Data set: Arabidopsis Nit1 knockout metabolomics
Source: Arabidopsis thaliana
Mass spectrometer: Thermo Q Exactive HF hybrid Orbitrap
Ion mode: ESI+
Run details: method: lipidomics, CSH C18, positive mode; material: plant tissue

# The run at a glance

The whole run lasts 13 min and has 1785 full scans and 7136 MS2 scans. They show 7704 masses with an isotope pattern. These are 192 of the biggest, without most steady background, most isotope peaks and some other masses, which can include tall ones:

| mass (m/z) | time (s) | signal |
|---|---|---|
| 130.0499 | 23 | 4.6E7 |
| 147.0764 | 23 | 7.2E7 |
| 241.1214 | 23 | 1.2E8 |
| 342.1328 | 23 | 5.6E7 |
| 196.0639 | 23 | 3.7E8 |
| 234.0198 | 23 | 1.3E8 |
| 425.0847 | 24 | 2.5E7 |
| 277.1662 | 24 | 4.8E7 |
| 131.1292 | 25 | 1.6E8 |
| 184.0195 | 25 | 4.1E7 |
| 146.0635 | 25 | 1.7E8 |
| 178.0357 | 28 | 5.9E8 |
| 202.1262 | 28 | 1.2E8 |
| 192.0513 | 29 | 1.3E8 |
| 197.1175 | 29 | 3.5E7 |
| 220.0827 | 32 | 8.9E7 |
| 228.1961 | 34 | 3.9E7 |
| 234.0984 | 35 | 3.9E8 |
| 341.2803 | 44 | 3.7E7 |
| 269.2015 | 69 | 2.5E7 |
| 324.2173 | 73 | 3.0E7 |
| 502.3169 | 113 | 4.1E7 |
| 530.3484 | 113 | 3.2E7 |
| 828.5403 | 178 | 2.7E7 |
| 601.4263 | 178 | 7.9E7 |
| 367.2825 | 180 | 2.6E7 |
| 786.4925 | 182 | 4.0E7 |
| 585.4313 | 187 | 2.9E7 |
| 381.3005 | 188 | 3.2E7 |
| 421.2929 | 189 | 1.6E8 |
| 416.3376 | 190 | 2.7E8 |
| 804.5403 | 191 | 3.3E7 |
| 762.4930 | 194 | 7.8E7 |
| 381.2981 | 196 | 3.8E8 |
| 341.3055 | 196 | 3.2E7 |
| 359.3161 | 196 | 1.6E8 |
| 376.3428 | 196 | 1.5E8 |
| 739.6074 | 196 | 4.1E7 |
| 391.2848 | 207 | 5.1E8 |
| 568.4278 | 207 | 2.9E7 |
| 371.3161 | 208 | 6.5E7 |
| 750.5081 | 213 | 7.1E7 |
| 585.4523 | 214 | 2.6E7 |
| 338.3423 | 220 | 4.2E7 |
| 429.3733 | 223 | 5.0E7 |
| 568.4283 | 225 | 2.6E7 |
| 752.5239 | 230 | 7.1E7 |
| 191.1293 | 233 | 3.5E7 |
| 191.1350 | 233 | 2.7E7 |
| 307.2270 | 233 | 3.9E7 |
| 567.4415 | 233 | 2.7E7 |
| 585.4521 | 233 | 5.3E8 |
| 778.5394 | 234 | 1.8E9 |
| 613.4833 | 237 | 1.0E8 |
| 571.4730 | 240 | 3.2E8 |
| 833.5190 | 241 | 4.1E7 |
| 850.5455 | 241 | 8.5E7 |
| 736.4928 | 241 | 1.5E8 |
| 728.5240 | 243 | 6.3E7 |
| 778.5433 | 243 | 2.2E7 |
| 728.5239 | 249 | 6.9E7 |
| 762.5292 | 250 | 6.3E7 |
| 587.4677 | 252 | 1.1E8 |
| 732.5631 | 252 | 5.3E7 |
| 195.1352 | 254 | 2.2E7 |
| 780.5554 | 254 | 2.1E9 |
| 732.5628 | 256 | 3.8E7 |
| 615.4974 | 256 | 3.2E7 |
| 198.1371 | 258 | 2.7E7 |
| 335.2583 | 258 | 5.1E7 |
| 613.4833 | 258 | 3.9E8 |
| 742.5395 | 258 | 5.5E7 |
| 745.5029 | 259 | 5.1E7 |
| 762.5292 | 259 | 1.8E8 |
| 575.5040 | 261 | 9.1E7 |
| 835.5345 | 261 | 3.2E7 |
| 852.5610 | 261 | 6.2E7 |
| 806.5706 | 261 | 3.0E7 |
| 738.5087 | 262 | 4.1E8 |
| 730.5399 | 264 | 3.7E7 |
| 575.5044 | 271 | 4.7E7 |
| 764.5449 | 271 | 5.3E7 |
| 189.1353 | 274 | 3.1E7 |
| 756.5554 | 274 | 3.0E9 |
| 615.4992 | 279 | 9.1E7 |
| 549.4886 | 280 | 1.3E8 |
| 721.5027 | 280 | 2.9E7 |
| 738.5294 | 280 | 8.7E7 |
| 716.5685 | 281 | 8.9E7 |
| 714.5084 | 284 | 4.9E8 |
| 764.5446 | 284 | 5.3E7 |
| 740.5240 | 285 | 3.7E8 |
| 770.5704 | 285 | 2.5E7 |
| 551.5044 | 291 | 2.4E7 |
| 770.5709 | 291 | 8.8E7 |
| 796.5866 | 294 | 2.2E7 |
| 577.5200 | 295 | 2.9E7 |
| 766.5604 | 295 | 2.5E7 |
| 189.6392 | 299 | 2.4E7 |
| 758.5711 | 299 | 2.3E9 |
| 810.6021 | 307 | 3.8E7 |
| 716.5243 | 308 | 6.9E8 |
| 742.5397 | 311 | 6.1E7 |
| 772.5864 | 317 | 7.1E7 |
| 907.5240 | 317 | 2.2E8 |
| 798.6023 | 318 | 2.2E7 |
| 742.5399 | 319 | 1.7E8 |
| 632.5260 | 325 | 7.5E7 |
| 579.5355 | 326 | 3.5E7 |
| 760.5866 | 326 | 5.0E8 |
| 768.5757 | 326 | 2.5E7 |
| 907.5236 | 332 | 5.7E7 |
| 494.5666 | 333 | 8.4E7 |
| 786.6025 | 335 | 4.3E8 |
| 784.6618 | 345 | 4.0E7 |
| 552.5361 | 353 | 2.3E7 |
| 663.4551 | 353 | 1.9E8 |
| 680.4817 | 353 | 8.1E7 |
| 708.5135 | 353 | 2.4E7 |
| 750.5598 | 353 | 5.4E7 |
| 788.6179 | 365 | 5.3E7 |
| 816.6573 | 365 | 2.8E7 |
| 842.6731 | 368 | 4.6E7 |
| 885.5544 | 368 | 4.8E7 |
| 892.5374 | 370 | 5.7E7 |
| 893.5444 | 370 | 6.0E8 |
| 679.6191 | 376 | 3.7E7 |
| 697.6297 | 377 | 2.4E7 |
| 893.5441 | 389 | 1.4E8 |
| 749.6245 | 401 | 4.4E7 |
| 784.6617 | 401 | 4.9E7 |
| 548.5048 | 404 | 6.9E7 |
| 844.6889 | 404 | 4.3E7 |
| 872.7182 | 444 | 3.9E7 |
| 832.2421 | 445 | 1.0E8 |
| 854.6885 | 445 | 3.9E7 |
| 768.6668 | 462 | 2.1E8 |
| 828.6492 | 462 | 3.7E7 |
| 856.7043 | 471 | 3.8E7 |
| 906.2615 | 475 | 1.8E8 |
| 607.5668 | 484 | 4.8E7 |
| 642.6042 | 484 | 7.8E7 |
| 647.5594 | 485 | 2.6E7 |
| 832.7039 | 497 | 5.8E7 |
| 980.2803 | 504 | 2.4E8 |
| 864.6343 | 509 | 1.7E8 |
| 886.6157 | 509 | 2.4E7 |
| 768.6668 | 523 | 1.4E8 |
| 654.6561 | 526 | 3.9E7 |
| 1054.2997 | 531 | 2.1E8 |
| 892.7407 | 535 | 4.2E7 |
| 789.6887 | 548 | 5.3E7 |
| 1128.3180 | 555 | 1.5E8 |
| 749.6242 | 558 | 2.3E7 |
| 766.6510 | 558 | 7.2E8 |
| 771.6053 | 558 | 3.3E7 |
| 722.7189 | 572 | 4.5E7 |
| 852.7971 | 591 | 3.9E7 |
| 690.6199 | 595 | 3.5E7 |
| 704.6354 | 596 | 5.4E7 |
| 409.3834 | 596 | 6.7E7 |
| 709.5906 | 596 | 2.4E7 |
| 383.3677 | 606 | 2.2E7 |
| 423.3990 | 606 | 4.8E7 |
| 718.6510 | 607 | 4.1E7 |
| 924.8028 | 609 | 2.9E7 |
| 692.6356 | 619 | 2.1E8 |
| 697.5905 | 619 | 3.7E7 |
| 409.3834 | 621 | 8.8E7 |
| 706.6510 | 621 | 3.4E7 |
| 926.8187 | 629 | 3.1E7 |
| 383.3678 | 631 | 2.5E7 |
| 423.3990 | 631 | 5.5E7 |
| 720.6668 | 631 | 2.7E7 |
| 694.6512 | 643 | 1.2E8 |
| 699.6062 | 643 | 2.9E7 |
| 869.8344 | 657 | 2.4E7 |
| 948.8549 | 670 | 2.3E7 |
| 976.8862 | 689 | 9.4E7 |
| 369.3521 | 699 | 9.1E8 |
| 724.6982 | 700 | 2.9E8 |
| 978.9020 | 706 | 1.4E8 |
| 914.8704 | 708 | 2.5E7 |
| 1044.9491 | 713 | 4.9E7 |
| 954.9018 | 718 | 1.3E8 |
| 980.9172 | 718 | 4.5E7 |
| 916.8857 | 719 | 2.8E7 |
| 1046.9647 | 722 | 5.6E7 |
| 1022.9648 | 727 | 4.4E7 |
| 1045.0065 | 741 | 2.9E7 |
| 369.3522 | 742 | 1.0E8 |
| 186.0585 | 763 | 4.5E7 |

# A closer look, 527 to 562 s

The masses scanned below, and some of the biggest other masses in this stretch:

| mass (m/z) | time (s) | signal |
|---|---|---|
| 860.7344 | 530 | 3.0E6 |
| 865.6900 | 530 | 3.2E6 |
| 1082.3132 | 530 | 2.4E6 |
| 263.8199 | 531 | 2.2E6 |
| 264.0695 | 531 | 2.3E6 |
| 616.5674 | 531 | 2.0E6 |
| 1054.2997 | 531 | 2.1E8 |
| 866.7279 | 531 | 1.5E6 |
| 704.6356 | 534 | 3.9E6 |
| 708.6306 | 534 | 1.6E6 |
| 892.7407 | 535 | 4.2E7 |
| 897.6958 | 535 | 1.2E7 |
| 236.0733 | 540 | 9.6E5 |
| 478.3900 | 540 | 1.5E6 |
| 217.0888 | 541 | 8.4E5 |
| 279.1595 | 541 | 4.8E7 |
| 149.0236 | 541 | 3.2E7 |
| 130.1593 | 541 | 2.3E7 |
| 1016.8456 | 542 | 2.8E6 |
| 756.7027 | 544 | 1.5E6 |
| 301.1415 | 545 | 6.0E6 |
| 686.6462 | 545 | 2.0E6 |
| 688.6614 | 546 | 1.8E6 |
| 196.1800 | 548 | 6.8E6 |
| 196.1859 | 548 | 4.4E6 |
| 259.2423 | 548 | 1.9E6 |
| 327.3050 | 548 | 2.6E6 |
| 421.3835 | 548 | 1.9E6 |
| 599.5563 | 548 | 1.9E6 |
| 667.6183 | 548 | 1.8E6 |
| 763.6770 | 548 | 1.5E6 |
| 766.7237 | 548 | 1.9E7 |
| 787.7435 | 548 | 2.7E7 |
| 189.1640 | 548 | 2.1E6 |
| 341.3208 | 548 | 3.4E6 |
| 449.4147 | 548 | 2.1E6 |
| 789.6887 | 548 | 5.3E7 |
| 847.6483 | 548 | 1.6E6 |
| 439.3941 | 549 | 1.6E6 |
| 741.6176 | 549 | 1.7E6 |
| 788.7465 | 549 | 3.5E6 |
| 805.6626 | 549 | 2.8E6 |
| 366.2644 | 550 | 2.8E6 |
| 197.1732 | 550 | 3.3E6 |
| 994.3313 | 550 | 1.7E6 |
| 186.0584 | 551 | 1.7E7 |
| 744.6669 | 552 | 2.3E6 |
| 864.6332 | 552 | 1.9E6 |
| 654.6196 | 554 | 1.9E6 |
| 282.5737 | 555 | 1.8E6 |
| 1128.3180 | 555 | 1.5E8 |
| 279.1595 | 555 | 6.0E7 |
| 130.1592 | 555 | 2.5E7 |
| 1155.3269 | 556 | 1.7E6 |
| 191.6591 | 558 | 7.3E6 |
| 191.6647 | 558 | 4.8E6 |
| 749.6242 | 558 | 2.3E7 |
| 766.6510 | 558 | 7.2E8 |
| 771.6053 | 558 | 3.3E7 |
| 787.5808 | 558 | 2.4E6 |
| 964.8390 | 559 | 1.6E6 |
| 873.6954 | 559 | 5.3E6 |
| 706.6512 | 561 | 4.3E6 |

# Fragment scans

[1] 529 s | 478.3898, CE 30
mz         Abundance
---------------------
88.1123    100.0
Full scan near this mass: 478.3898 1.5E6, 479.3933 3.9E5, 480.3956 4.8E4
Tentative composition C29H52NO4+. (p = 0.81). Class: Steroids and steroid derivatives.
Fragment ions:
88.1123 = C5H14N+

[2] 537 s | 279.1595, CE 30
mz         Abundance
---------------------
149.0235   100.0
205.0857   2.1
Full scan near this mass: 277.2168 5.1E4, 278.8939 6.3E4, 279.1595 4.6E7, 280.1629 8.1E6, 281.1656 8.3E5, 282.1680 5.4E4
[M+H]+ of C16H22O4; a weak lead is Dibutyl phthalate, CCCCOC(=O)c1ccccc1C(=O)OCCCC or something close to it. (p = 0.61). Class: Benzene and substituted derivatives.
Structure candidates for C16H22O4 [M+H]+, most likely first:
Dibutyl phthalate, CCCCOC(=O)c1ccccc1C(=O)OCCCC: 0.47
Diisobutyl phthalate, CC(C)COC(=O)c1ccccc1C(=O)OCC(C)C: 0.06
Octyl hydrogen phthalate, CCCCCCCCOC(=O)c1ccccc1C(=O)O: 0.05
not listed: 0.42
Fragment ions:
149.0235 = C8H5O3+ loss of C8H18O

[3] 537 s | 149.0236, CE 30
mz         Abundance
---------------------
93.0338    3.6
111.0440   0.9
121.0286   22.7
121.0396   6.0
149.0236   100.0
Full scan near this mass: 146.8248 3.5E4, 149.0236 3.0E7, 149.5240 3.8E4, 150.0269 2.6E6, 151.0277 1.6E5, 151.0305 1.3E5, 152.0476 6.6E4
The ion is C8H5O3+. (p = 1.00).
Fragment ions:
93.0338 = C6H5O+ loss of C2O2
121.0286 = C7H5O2+ loss of CO
149.0236 = C8H5O3+ (precursor)

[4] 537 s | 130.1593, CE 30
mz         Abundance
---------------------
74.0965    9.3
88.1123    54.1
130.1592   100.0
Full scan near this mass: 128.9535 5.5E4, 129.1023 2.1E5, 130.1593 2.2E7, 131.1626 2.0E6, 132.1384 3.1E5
The ion is C8H20N+. (p = 1.00). Class: Organonitrogen compounds.
Fragment ions:
74.0965 = C4H12N+ loss of C4H8
88.1123 = C5H14N+ loss of C3H6
130.1592 = C8H20N+ (precursor)

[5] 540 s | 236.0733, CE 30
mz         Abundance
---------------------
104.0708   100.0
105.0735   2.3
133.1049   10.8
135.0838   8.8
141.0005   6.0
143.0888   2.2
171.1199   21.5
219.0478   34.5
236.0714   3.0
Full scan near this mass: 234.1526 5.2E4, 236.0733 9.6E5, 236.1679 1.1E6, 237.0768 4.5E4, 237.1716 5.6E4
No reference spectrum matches. No formula scored well. Mass differences fit NH3 to 219.0478. Small ions: 104.0708 C4H10NO2+. The spectrum may be mixed.

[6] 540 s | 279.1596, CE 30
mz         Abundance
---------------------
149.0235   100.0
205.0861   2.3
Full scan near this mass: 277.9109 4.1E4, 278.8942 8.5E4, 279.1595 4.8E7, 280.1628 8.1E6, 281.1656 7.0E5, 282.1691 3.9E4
[M+H]+ of C16H22O4; a weak lead is Dibutyl phthalate, CCCCOC(=O)c1ccccc1C(=O)OCCCC or something close to it. (p = 0.61). Class: Benzene and substituted derivatives.
Structure candidates for C16H22O4 [M+H]+, most likely first:
Dibutyl phthalate, CCCCOC(=O)c1ccccc1C(=O)OCCCC: 0.47
Diisobutyl phthalate, CC(C)COC(=O)c1ccccc1C(=O)OCC(C)C: 0.05
Octyl hydrogen phthalate, CCCCCCCCOC(=O)c1ccccc1C(=O)O: 0.04
not listed: 0.44
Fragment ions:
149.0235 = C8H5O3+ loss of C8H18O

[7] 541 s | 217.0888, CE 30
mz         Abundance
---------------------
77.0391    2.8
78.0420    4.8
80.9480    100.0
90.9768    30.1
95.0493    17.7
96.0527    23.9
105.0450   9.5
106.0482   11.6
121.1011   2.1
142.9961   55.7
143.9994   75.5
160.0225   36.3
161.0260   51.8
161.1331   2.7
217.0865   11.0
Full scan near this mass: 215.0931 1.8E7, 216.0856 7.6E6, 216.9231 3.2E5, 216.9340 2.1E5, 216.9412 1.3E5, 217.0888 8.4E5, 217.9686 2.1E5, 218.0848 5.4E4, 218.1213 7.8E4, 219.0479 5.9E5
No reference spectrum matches. No formula scored well. Mass differences fit C4H8 to 161.0260. Small ions: 95.0493 C6H7O+.

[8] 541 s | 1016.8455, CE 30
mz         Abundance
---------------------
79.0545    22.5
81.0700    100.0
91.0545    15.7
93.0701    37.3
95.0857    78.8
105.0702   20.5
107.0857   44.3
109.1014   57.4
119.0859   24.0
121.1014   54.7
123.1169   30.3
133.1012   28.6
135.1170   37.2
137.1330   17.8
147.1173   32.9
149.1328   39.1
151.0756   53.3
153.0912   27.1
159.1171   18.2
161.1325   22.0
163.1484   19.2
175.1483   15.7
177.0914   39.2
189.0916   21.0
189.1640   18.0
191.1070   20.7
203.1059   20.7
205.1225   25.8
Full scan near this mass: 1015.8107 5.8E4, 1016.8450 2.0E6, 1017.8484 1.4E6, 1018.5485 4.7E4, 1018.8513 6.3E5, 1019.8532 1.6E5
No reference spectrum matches. No formula scored well. Small ions: 163.1484 C12H19+, 161.1325 C12H17+, 159.1171 C12H15+, 153.0912 C9H13O2+, 151.0756 C9H11O2+, 149.1328 C11H17+, 147.1173 C11H15+, 137.1330 C10H17+, 133.1012 C10H13+, 123.1169 C9H15+, 119.0859 C9H11+, 109.1014 C8H13+, 107.0857 C8H11+, 105.0702 C8H9+, 95.0857 C7H11+, 93.0701 C7H9+, 91.0545 C7H7+, 81.0700 C6H9+, 79.0545 C6H7+.

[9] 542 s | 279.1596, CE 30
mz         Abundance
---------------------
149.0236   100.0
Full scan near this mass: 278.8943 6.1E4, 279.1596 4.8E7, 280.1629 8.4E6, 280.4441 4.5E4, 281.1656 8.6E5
[M+H]+ of C16H22O4; a weak lead is Dibutyl phthalate, CCCCOC(=O)c1ccccc1C(=O)OCCCC or something close to it. (p = 0.61). Class: Benzene and substituted derivatives.
Structure candidates for C16H22O4 [M+H]+, most likely first:
Dibutyl phthalate, CCCCOC(=O)c1ccccc1C(=O)OCCCC: 0.47
Diisobutyl phthalate, CC(C)COC(=O)c1ccccc1C(=O)OCC(C)C: 0.06
Octyl hydrogen phthalate, CCCCCCCCOC(=O)c1ccccc1C(=O)O: 0.05
not listed: 0.42
Fragment ions:
149.0236 = C8H5O3+ loss of C8H18O

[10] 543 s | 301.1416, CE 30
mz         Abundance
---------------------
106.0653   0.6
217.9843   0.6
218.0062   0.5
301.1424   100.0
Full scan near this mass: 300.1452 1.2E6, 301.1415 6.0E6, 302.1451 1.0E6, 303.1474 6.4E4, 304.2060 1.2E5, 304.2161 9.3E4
Tentative composition C16H22NaO4+. A better scan would help confirm this.

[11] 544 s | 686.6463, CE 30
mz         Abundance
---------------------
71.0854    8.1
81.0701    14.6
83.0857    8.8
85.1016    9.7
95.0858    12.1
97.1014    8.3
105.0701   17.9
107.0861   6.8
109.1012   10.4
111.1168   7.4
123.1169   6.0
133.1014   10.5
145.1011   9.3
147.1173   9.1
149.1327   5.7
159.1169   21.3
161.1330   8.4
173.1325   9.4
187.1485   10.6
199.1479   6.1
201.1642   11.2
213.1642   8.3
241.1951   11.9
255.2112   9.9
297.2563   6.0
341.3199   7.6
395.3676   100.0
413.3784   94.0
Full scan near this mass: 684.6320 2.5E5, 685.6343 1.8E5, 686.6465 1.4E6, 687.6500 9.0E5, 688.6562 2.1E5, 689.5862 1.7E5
Ion C45H84NO3+, likely [M+NH4]+ of C45H80O3; structure open. (p = 0.98). Class: Steroids and steroid derivatives.
Fragment ions:
71.0854 = C5H11+
81.0701 = C6H9+
83.0857 = C6H11+
85.1016 = C6H13+
95.0858 = C7H11+
97.1014 = C7H13+
105.0701 = C8H9+
107.0861 = C8H11+
109.1012 = C8H13+
111.1168 = C8H15+
123.1169 = C9H15+
133.1014 = C10H13+
145.1011 = C11H13+
147.1173 = C11H15+
149.1327 = C11H17+
159.1169 = C12H15+
161.1330 = C12H17+
173.1325 = C13H17+
187.1485 = C14H19+
199.1479 = C15H19+
201.1642 = C15H21+
213.1642 = C16H21+
241.1951 = C18H25+
255.2112 = C19H27+
341.3199 = C25H41+
413.3784 = C29H49O+

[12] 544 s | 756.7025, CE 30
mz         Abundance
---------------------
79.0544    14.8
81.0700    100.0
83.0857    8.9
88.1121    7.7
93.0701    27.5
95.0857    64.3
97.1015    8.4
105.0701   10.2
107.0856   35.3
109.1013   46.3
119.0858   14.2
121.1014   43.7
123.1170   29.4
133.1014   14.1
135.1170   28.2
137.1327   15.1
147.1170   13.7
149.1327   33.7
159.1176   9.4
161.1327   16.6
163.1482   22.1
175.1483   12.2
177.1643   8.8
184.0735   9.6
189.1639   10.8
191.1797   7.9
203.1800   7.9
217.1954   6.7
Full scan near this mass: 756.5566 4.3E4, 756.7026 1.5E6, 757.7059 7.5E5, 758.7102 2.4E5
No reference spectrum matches. Formula candidates: C53H90NO+ 0.87. If C53H90NO+: fragment formulas: 217.1954 C16H25+, 203.1800 C15H23+, 191.1797 C14H23+, 189.1639 C14H21+, 177.1643 C13H21+, 175.1483 C13H19+, 163.1482 C12H19+, 161.1327 C12H17+, 159.1176 C12H15+, 149.1327 C11H17+, 147.1170 C11H15+, 137.1327 C10H17+, 133.1014 C10H13+, 123.1170 C9H15+, 119.0858 C9H11+, 109.1013 C8H13+, 107.0856 C8H11+, 105.0701 C8H9+, 97.1015 C7H13+, 95.0857 C7H11+, 93.0701 C7H9+, 83.0857 C6H11+, 81.0700 C6H9+, 79.0544 C6H7+.

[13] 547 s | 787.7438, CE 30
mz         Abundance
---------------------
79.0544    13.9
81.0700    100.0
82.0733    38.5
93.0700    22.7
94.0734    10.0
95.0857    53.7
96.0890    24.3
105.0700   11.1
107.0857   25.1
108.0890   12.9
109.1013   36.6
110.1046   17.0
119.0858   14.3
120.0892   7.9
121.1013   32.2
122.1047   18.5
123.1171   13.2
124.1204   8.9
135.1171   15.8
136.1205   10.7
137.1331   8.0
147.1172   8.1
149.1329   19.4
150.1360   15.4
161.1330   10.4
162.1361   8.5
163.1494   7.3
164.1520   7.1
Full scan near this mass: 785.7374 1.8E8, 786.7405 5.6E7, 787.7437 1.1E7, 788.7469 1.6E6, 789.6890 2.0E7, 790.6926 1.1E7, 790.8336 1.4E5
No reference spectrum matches. No formula scored well. Small ions: 161.1330 C12H17+, 149.1329 C11H17+, 147.1172 C11H15+, 137.1331 C10H17+, 123.1171 C9H15+, 119.0858 C9H11+, 109.1013 C8H13+, 107.0857 C8H11+, 105.0700 C8H9+, 95.0857 C7H11+, 93.0700 C7H9+, 81.0700 C6H9+, 79.0544 C6H7+.

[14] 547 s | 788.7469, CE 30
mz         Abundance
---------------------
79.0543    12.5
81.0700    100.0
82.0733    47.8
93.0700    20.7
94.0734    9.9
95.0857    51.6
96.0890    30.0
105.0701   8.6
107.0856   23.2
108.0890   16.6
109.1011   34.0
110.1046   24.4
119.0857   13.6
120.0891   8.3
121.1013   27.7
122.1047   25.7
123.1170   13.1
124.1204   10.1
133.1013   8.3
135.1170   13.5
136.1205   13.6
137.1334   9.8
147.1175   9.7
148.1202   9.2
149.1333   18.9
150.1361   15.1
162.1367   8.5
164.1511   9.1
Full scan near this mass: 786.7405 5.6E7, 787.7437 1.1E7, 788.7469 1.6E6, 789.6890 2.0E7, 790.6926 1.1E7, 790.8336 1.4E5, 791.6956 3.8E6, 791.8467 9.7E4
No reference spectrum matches. No formula scored well. Small ions: 147.1175 C11H15+, 133.1013 C10H13+, 123.1170 C9H15+, 119.0857 C9H11+, 109.1011 C8H13+, 107.0856 C8H11+, 105.0701 C8H9+, 95.0857 C7H11+, 93.0700 C7H9+, 81.0700 C6H9+, 79.0543 C6H7+.

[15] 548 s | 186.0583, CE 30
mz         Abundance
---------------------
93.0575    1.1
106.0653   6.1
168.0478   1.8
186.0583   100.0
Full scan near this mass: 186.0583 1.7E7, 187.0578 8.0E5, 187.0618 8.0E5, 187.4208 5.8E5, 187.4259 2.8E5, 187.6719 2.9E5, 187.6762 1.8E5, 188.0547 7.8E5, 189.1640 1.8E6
Tentative composition C8H12NO2S+. The call may need more than this one scan. (p = 0.61).
Fragment ions:
93.0575 = C6H7N+•
106.0653 = C7H8N+ loss of CH4O2S
168.0478 = C8H10NOS+ loss of H2O
186.0583 = C8H12NO2S+ (precursor)

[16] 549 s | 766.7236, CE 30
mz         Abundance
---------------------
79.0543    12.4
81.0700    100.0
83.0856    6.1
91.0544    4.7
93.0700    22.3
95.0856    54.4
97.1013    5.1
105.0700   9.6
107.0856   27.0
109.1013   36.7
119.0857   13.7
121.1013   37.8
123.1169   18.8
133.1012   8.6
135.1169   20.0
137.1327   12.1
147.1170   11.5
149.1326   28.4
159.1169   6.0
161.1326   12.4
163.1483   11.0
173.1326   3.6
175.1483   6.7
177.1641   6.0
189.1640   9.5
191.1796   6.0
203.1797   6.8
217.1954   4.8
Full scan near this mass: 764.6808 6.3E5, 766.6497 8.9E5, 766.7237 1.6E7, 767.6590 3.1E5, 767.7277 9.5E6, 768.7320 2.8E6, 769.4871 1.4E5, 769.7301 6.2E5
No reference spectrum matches. No formula scored well. Small ions: 163.1483 C12H19+, 161.1326 C12H17+, 159.1169 C12H15+, 149.1326 C11H17+, 147.1170 C11H15+, 137.1327 C10H17+, 133.1012 C10H13+, 123.1169 C9H15+, 119.0857 C9H11+, 109.1013 C8H13+, 107.0856 C8H11+, 105.0700 C8H9+, 97.1013 C7H13+, 95.0856 C7H11+, 93.0700 C7H9+, 83.0856 C6H11+, 81.0700 C6H9+, 79.0543 C6H7+.

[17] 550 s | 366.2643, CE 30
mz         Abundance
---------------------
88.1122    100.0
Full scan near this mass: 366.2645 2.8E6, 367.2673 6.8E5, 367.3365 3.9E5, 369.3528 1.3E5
Tentative composition C21H36NO4+. (p = 0.83).
Fragment ions:
88.1122 = C5H14N+

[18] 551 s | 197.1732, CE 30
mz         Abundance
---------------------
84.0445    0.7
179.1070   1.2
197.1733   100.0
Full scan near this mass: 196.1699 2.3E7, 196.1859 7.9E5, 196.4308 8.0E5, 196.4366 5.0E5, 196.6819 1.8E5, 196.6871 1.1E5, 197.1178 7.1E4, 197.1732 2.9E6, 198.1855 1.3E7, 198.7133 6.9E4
The ion is C12H22NO+. The selected precursor is its M+1 isotope peak.

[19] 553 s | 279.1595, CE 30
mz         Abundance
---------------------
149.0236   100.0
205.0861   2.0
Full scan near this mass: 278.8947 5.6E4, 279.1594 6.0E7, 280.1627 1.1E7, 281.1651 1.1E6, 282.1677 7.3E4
[M+H]+ of C16H22O4; a weak lead is Dibutyl phthalate, CCCCOC(=O)c1ccccc1C(=O)OCCCC or something close to it. (p = 0.61). Class: Benzene and substituted derivatives.
Structure candidates for C16H22O4 [M+H]+, most likely first:
Dibutyl phthalate, CCCCOC(=O)c1ccccc1C(=O)OCCCC: 0.47
Diisobutyl phthalate, CC(C)COC(=O)c1ccccc1C(=O)OCC(C)C: 0.06
Octyl hydrogen phthalate, CCCCCCCCOC(=O)c1ccccc1C(=O)O: 0.05
not listed: 0.42
Fragment ions:
149.0236 = C8H5O3+ loss of C8H18O

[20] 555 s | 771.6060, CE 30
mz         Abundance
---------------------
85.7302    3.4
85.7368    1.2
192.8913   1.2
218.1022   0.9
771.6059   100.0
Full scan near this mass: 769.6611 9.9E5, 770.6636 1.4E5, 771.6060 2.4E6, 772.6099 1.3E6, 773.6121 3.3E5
Tentative composition C53H80NaO2+. Another ion of the same compound would help confirm this.

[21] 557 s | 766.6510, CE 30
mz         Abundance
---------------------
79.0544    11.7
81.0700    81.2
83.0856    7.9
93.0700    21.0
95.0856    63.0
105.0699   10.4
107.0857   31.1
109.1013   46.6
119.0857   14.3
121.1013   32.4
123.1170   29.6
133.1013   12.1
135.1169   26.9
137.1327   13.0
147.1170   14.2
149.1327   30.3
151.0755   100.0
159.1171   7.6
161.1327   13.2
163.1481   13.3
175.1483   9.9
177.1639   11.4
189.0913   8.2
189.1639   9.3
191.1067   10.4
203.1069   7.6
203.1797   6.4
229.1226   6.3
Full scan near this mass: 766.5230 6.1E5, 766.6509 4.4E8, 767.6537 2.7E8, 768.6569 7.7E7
Elutes with scan 20, and the two masses fit one molecule, C53H80O2, as [M+Na]+ there and [M+NH4]+ here. [M+NH4]+ of C53H80O2; best candidate, uncertain: Plastoquinone, CC(C)=CCCC(C)=CCCC(C)=CCCC(C)=CCCC(C)=CCCC(C)=CCCC(C)=CCCC(C)=CCCC(C)=CCC1=CC(=O)C(C)=C(C)C1=O. (p = 0.67). Class: Prenol lipids.
Structure candidates for C53H80O2 [M+NH4]+, most likely first:
Plastoquinone, CC(C)=CCCC(C)=CCCC(C)=CCCC(C)=CCCC(C)=CCCC(C)=CCCC(C)=CCCC(C)=CCCC(C)=CCC1=CC(=O)C(C)=C(C)C1=O: 0.67
not listed: 0.33
Fragment ions:
79.0544 = C6H7+
81.0700 = C6H9+
83.0856 = C6H11+
93.0700 = C7H9+
95.0856 = C7H11+
105.0699 = C8H9+
107.0857 = C8H11+
109.1013 = C8H13+
119.0857 = C9H11+
123.1170 = C9H15+
133.1013 = C10H13+
137.1327 = C10H17+
147.1170 = C11H15+
149.1327 = C11H17+
151.0755 = C9H11O2+
159.1171 = C12H15+
161.1327 = C12H17+
163.1481 = C12H19+
175.1483 = C13H19+
177.1639 = C13H21+
189.0913 = C12H13O2+
189.1639 = C14H21+
191.1067 = C12H15O2+
203.1069 = C13H15O2+
203.1797 = C15H23+
229.1226 = C15H17O2+

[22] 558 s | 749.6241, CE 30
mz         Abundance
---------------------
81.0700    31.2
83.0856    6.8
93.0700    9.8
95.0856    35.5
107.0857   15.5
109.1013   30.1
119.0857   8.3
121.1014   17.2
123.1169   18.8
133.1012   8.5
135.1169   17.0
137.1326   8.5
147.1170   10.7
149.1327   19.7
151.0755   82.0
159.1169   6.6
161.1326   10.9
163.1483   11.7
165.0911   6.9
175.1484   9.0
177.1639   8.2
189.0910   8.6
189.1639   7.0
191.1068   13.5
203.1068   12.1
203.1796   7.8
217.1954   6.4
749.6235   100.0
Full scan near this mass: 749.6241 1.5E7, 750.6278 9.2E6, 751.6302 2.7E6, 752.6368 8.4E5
Appears at about the same time as scan 21, and the two masses fit one molecule, C53H80O2, as [M+NH4]+ there and [M+H]+ here. That would make the ion C53H81O2+.
Structure candidates for C53H80O2 [M+H]+, most likely first:
Plastoquinone, CC(C)=CCCC(C)=CCCC(C)=CCCC(C)=CCCC(C)=CCCC(C)=CCCC(C)=CCCC(C)=CCCC(C)=CCC1=CC(=O)C(C)=C(C)C1=O: 0.23
CC(C)=CCCC(C)=CCCC(C)=CCCC(C)=CCCC(C)=CCCC=C(C)CCC(C)=CCCC(C)=CCCC(C)=CCC1=CC(=O)C(C)=C(C)C1=O: 0.04
not listed: 0.73
Fragment ions:
81.0700 = C6H9+
83.0856 = C6H11+
93.0700 = C7H9+
95.0856 = C7H11+
107.0857 = C8H11+
109.1013 = C8H13+
119.0857 = C9H11+
123.1169 = C9H15+
133.1012 = C10H13+
137.1326 = C10H17+
147.1170 = C11H15+
149.1327 = C11H17+
151.0755 = C9H11O2+
159.1169 = C12H15+
161.1326 = C12H17+
163.1483 = C12H19+
165.0911 = C10H13O2+
175.1484 = C13H19+
177.1639 = C13H21+
189.0910 = C12H13O2+
189.1639 = C14H21+
191.1068 = C12H15O2+
203.1068 = C13H15O2+
203.1796 = C15H23+
217.1954 = C16H25+
749.6235 = C53H81O2+ (precursor)

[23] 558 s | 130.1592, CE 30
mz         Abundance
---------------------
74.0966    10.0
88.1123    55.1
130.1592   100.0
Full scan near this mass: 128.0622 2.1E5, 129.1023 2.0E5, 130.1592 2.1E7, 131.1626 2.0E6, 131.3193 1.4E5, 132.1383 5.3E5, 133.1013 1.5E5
The ion is C8H20N+. (p = 1.00). Class: Organonitrogen compounds.
Fragment ions:
74.0966 = C4H12N+ loss of C4H8
88.1123 = C5H14N+ loss of C3H6
130.1592 = C8H20N+ (precursor)

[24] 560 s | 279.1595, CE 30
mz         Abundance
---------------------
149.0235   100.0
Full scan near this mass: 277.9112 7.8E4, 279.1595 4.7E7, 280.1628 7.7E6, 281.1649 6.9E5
[M+H]+ of C16H22O4; a weak lead is Dibutyl phthalate, CCCCOC(=O)c1ccccc1C(=O)OCCCC or something close to it. (p = 0.60). Class: Benzene and substituted derivatives.
Structure candidates for C16H22O4 [M+H]+, most likely first:
Dibutyl phthalate, CCCCOC(=O)c1ccccc1C(=O)OCCCC: 0.47
Diisobutyl phthalate, CC(C)COC(=O)c1ccccc1C(=O)OCC(C)C: 0.05
Octyl hydrogen phthalate, CCCCCCCCOC(=O)c1ccccc1C(=O)O: 0.05
not listed: 0.43
Fragment ions:
149.0235 = C8H5O3+ loss of C8H18O

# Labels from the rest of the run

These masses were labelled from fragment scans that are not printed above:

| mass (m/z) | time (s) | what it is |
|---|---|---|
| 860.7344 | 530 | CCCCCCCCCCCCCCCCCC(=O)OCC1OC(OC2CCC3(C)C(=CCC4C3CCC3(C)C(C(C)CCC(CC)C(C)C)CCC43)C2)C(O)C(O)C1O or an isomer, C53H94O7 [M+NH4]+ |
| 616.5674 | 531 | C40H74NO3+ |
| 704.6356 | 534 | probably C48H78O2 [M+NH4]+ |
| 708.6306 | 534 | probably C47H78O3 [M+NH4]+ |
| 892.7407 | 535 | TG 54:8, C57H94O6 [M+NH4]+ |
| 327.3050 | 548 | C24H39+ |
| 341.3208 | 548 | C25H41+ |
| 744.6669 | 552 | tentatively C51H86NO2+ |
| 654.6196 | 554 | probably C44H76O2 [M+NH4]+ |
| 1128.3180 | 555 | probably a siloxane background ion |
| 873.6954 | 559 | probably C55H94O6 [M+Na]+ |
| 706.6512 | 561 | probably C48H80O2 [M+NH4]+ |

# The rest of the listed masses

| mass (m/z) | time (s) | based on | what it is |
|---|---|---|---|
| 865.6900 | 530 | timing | probably [M+Na]+ of the molecule that gives 860.7344 (C53H94O7) |
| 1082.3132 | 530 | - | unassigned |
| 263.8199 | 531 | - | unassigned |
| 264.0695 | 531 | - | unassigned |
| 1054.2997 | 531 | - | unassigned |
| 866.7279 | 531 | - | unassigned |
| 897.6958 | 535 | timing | probably [M+Na]+ of the molecule that gives 892.7407 (TG 54:8) |
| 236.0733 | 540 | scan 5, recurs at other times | unassigned (perhaps background, or a peak's tail) |
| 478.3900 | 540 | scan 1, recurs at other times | tentatively C29H52NO4+ (perhaps background, or a peak's tail) |
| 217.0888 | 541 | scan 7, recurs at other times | unassigned (perhaps background, or a peak's tail) |
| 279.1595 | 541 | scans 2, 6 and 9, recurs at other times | tentatively Dibutyl phthalate or an isomer, C16H22O4 [M+H]+, usually a lab contaminant (perhaps background, or a peak's tail) |
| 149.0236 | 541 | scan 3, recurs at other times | C8H5O3+ (perhaps background, or a peak's tail) |
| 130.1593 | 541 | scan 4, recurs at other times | C8H20N+ (perhaps background, or a peak's tail) |
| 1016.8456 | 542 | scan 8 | unassigned |
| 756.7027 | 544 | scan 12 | unassigned |
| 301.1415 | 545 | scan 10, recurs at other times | tentatively C16H22NaO4+ (perhaps background, or a peak's tail) |
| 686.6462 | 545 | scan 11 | probably C45H80O3 [M+NH4]+ |
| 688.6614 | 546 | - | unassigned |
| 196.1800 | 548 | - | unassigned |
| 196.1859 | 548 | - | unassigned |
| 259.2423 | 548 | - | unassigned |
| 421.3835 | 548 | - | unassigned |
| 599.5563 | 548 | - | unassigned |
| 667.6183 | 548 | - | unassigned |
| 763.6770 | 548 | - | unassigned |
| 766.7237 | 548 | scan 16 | unassigned |
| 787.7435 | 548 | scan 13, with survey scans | probably an isotope peak of 784.7347 |
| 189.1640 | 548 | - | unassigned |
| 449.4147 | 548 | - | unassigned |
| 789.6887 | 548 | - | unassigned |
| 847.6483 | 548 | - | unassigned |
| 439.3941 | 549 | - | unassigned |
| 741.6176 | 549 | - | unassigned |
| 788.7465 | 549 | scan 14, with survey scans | probably an isotope peak of 784.7347 |
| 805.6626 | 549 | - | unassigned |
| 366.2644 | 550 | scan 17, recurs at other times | tentatively C21H36NO4+ (perhaps background, or a peak's tail) |
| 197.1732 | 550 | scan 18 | perhaps an isotope peak of C12H22NO+ |
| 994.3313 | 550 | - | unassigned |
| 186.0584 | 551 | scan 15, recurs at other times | tentatively C8H12NO2S+ (perhaps background, or a peak's tail) |
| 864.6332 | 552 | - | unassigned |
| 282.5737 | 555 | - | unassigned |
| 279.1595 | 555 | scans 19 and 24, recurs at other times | tentatively Dibutyl phthalate or an isomer, C16H22O4 [M+H]+, usually a lab contaminant (perhaps background, or a peak's tail) |
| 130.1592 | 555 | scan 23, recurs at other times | C8H20N+ (perhaps background, or a peak's tail) |
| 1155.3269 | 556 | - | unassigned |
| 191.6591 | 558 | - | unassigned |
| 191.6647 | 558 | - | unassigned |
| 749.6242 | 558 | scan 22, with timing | probably [M+H]+ of the molecule that gives 766.6510 (tentatively Plastoquinone) |
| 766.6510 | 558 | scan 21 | tentatively Plastoquinone, C53H80O2 [M+NH4]+ |
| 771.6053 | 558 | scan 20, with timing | probably [M+Na]+ of the molecule that gives 766.6510 (tentatively Plastoquinone) |
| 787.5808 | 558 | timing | probably [M+K]+ of the molecule that gives 766.6510 (tentatively Plastoquinone) |
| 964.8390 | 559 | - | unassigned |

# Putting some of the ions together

- At 530 s, 2 masses probably come from one molecule, CCCCCCCCCCCCCCCCCC(=O)OCC1OC(OC2CCC3(C)C(=CCC4C3CCC3(C)C(C(C)CCC(CC)C(C)C)CCC43)C2)C(O)C(O)C1O or an isomer (C53H94O7): 860.7344 [M+NH4]+ and 865.6900 [M+Na]+.
- At 535 s, 2 masses probably come from one molecule, TG 54:8 (C57H94O6): 892.7407 [M+NH4]+ and 897.6958 [M+Na]+.
- At 558 s, 4 masses probably come from one molecule, tentatively Plastoquinone (C53H80O2): 766.6510 [M+NH4]+, 749.6242 [M+H]+, 771.6053 [M+Na]+ and 787.5808 [M+K]+.